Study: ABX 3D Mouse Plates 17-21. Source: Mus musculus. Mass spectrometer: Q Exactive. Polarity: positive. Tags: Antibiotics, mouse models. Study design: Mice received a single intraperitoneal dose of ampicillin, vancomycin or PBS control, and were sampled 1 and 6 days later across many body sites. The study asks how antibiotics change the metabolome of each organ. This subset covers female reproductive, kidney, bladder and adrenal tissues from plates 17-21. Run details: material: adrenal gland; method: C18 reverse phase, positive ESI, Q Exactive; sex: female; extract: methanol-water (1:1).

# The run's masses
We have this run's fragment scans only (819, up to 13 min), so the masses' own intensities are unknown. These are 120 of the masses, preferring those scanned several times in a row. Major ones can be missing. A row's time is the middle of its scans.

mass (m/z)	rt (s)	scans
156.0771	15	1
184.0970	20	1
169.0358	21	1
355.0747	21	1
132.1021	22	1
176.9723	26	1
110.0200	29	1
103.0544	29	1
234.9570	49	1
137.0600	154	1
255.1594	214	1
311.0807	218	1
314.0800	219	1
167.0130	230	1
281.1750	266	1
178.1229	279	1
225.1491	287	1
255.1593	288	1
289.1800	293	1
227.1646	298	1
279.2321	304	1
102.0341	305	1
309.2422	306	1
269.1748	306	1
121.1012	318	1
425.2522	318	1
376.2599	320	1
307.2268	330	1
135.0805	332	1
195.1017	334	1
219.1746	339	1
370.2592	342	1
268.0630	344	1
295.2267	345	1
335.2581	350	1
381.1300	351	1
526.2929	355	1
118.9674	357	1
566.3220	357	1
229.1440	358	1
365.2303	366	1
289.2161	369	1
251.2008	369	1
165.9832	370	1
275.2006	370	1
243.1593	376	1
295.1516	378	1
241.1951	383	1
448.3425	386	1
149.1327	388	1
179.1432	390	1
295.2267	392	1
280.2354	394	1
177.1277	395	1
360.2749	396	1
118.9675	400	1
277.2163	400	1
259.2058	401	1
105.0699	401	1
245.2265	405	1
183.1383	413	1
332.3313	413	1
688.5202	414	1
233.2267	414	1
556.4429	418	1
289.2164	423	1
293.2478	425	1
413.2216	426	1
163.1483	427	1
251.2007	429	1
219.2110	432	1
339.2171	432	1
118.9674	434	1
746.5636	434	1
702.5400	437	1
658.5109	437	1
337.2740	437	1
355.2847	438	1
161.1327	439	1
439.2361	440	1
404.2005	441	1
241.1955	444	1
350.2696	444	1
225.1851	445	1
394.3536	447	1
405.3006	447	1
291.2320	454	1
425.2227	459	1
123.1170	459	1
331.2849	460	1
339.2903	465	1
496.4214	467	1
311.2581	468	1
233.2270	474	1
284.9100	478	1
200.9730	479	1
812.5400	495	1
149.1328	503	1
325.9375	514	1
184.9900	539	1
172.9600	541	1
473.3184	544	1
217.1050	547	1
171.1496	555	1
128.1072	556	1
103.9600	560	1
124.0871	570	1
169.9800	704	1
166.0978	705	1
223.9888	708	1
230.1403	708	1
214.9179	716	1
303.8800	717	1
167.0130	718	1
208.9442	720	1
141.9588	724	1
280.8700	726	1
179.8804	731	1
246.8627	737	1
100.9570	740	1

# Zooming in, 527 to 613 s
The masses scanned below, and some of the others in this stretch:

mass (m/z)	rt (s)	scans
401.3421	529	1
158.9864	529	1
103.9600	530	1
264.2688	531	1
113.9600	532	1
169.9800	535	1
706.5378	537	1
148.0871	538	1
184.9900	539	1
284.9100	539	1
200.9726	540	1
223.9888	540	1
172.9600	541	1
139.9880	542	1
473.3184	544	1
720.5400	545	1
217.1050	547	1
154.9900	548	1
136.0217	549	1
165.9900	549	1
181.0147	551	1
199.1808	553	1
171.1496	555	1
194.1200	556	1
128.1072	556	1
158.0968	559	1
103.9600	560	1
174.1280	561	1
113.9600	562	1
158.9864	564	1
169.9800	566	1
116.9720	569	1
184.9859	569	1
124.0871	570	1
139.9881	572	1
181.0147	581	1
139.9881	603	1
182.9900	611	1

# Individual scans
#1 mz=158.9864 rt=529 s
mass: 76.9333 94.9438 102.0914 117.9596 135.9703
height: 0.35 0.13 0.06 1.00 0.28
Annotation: Likely inorganic or metal-containing ion. Confidence 0.80.

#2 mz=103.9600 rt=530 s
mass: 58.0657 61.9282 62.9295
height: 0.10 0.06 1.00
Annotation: Likely inorganic or metal-containing ion. Confidence 0.80.

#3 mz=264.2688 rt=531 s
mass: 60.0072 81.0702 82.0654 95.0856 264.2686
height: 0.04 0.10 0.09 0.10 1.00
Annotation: C18H34N+; most likely C18H33N as [M+H]+. No structure assigned. Confidence 0.75.
Possible structures for C18H33N [M+H]+ (probability):
  octadeca-9,12,15-trien-1-amine, CCC=CCC=CCC=CCCCCCCCCN, p=0.20
  2-decyl-1,3,3a,4,7,7a-hexahydroisoindole, CCCCCCCCCCN1CC2CC=CCC2C1, p=0.08
  2-[(3E,5E)-dodeca-3,5-dienyl]-1-ethylpyrrolidine, CCCCCCC=CC=CCCC1CCCN1CC, p=0.07
  none of these, p=0.65
Peak assignments:
  m/z 81.0702 C6H9+
  m/z 82.0654 C5H8N+
  m/z 95.0856 C7H11+
  m/z 264.2686 C18H34N+ (precursor)

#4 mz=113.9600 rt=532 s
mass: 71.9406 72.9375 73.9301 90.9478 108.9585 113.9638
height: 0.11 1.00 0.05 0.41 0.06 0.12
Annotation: Likely inorganic or metal-containing ion. Confidence 0.80.

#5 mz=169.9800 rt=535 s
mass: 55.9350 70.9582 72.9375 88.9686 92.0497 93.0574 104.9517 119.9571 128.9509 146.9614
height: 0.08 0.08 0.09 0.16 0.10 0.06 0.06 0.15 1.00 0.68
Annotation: Likely inorganic or metal-containing ion. Confidence 0.80.

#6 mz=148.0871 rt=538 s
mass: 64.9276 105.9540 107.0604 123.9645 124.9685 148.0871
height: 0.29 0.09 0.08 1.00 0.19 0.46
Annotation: Ion formula probably C8H10N3+. Some main peaks are unassigned, so the spectrum may be mixed.

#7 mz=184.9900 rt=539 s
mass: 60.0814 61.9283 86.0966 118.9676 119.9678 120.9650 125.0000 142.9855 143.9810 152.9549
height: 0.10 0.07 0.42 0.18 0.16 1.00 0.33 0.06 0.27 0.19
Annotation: Likely inorganic or metal-containing ion. Confidence 0.80.

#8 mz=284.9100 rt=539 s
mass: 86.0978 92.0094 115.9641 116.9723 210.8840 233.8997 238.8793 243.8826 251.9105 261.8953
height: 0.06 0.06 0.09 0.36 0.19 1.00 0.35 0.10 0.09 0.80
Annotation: Likely inorganic or metal-containing ion. Confidence 0.80.

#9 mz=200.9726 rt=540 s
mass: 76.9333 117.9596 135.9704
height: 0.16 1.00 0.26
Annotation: Likely inorganic or metal-containing ion. Confidence 0.80.

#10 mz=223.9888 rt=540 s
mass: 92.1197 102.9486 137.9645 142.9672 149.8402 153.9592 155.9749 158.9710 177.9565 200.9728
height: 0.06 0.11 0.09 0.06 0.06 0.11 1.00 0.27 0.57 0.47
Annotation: Likely inorganic or metal-containing ion. Confidence 0.80.

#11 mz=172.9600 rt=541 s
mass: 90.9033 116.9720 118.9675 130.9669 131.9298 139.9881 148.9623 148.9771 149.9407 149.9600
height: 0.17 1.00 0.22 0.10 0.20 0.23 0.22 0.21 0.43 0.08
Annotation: Likely inorganic or metal-containing ion. Confidence 0.80.

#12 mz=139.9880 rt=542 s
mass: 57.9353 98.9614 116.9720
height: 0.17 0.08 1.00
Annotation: Likely inorganic or metal-containing ion. Confidence 0.80.

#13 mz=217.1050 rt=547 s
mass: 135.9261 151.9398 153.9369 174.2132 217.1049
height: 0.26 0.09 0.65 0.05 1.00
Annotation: Likely inorganic or metal-containing ion. Confidence 0.80.

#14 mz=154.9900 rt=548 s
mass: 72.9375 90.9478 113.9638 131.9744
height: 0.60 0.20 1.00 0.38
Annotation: Likely inorganic or metal-containing ion. Confidence 0.80.

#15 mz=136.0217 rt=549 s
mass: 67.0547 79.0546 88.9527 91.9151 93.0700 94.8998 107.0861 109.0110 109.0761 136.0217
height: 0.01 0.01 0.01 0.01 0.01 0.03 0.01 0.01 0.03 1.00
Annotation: Ion formula probably C7H6NS+.

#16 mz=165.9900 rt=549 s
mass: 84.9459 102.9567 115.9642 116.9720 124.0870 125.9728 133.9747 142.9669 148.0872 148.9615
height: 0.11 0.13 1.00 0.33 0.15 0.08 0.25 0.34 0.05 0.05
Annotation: Likely inorganic or metal-containing ion. Confidence 0.80.

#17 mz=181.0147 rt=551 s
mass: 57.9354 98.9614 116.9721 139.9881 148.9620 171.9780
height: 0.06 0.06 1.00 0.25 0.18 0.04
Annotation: Likely inorganic or metal-containing ion. Confidence 0.80.

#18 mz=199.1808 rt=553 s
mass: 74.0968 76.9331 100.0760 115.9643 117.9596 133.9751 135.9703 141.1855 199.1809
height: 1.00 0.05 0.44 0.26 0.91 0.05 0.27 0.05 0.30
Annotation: C11H23N2O+; most likely C11H22N2O as [M+H]+. No structure assigned. Confidence 0.77.
Possible structures for C11H22N2O [M+H]+ (probability):
  3-cyclohexyl-1,1-diethylurea, CCN(CC)C(=O)NC1CCCCC1, p=0.49
  none of these, p=0.51
Peak assignments:
  m/z 74.0968 C4H12N+
  m/z 100.0760 C5H10NO+
  m/z 199.1809 C11H23N2O+ (precursor)

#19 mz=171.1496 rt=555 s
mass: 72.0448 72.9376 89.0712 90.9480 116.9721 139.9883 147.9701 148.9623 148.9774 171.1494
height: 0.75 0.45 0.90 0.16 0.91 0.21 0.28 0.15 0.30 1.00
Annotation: Composition C9H19N2O+; not identified further. This scan alone may not settle the call.

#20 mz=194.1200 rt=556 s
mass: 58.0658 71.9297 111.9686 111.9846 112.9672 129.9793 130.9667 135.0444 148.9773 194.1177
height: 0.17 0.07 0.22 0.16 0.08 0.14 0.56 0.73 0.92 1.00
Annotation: C11H16NO2+; most likely C11H15NO2 as [M+H]+. No structure assigned. Some main peaks are unassigned, so the spectrum may be mixed.

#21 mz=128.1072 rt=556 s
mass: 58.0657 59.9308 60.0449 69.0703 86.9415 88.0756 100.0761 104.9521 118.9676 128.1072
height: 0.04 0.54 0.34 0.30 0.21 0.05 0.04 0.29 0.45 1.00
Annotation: Ion formula probably C7H14NO+.

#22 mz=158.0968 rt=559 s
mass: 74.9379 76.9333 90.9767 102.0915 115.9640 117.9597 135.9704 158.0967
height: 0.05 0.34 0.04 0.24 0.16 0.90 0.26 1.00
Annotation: Likely inorganic or metal-containing ion. Confidence 0.80.

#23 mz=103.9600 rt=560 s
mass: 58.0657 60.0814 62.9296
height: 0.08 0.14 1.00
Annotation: Likely inorganic or metal-containing ion. This scan alone may not settle the call. Confidence 0.78.

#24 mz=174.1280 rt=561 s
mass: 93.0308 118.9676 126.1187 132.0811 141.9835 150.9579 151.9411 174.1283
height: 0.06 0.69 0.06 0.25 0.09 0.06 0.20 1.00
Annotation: Composition C12H16N+; not identified further. This scan alone may not settle the call.

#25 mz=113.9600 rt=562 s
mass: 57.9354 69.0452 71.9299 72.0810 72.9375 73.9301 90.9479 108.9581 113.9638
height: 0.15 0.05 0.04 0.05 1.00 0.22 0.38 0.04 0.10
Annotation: Likely inorganic or metal-containing ion. Confidence 0.80.

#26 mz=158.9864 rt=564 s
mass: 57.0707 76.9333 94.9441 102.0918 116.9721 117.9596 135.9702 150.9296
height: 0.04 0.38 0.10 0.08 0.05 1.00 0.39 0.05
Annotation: Likely inorganic or metal-containing ion. Confidence 0.80.

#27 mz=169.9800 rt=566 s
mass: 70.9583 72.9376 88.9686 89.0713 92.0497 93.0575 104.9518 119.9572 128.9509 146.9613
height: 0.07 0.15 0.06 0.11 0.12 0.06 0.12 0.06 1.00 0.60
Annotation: Likely inorganic or metal-containing ion. Confidence 0.80.

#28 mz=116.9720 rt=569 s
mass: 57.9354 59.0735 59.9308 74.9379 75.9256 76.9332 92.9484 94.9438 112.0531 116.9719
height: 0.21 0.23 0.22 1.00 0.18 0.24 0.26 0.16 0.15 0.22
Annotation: Likely inorganic or metal-containing ion. Confidence 0.80.

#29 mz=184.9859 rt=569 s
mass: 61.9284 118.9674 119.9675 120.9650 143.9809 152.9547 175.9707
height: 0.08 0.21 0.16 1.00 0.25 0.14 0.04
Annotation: Likely inorganic or metal-containing ion. Confidence 0.80.

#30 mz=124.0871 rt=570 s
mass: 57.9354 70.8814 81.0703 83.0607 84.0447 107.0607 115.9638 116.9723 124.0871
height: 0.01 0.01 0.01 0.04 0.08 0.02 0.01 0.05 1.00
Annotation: Ion formula probably C6H10N3+.

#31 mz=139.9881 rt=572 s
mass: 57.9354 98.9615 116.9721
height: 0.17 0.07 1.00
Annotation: Likely inorganic or metal-containing ion. Confidence 0.80.

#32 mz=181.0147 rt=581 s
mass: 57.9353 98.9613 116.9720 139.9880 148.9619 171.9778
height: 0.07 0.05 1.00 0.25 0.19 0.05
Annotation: Likely inorganic or metal-containing ion. Confidence 0.80.

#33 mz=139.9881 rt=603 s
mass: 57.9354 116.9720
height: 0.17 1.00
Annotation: Likely inorganic or metal-containing ion. Confidence 0.80.

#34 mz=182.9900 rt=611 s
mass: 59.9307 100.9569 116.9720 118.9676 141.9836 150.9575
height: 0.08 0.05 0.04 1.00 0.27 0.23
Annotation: Likely inorganic or metal-containing ion. Confidence 0.80.

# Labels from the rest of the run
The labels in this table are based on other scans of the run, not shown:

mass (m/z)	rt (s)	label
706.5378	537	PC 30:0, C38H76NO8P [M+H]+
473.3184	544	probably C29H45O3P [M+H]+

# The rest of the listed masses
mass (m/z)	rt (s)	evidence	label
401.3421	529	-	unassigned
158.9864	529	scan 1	probably an inorganic or metal-containing ion
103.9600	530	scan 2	probably an inorganic or metal-containing ion
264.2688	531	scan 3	probably C18H33N [M+H]+
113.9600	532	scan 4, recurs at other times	probably an inorganic or metal-containing ion (perhaps background, or a peak's tail)
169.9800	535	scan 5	probably an inorganic or metal-containing ion
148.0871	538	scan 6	tentatively C8H10N3+ (the spectrum may be mixed)
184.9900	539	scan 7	probably an inorganic or metal-containing ion
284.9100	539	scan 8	probably an inorganic or metal-containing ion
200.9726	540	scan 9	probably an inorganic or metal-containing ion
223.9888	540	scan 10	probably an inorganic or metal-containing ion
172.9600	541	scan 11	probably an inorganic or metal-containing ion
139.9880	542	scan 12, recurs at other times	probably an inorganic or metal-containing ion (perhaps background, or a peak's tail)
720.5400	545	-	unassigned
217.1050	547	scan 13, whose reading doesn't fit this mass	unassigned
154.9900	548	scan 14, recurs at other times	probably an inorganic or metal-containing ion (perhaps background, or a peak's tail)
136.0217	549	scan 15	tentatively C7H6NS+
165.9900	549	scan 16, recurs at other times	probably an inorganic or metal-containing ion (perhaps background, or a peak's tail)
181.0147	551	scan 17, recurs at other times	probably an inorganic or metal-containing ion (perhaps background, or a peak's tail)
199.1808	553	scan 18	probably C11H22N2O [M+H]+
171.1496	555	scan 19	probably C9H19N2O+
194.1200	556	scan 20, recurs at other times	probably C11H15NO2 [M+H]+ (the spectrum may be mixed) (perhaps background, or a peak's tail)
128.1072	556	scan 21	tentatively C7H14NO+
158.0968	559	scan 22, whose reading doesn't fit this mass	unassigned
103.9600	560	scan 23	probably an inorganic or metal-containing ion
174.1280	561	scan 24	probably C12H16N+
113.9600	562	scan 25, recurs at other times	probably an inorganic or metal-containing ion (perhaps background, or a peak's tail)
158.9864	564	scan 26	probably an inorganic or metal-containing ion
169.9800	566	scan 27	probably an inorganic or metal-containing ion
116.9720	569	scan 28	probably an inorganic or metal-containing ion
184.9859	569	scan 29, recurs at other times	probably an inorganic or metal-containing ion (perhaps background, or a peak's tail)
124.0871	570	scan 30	tentatively C6H10N3+
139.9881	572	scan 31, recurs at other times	probably an inorganic or metal-containing ion (perhaps background, or a peak's tail)
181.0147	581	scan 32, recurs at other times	probably an inorganic or metal-containing ion (perhaps background, or a peak's tail)
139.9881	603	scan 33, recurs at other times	probably an inorganic or metal-containing ion (perhaps background, or a peak's tail)
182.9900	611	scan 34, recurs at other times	probably an inorganic or metal-containing ion (perhaps background, or a peak's tail)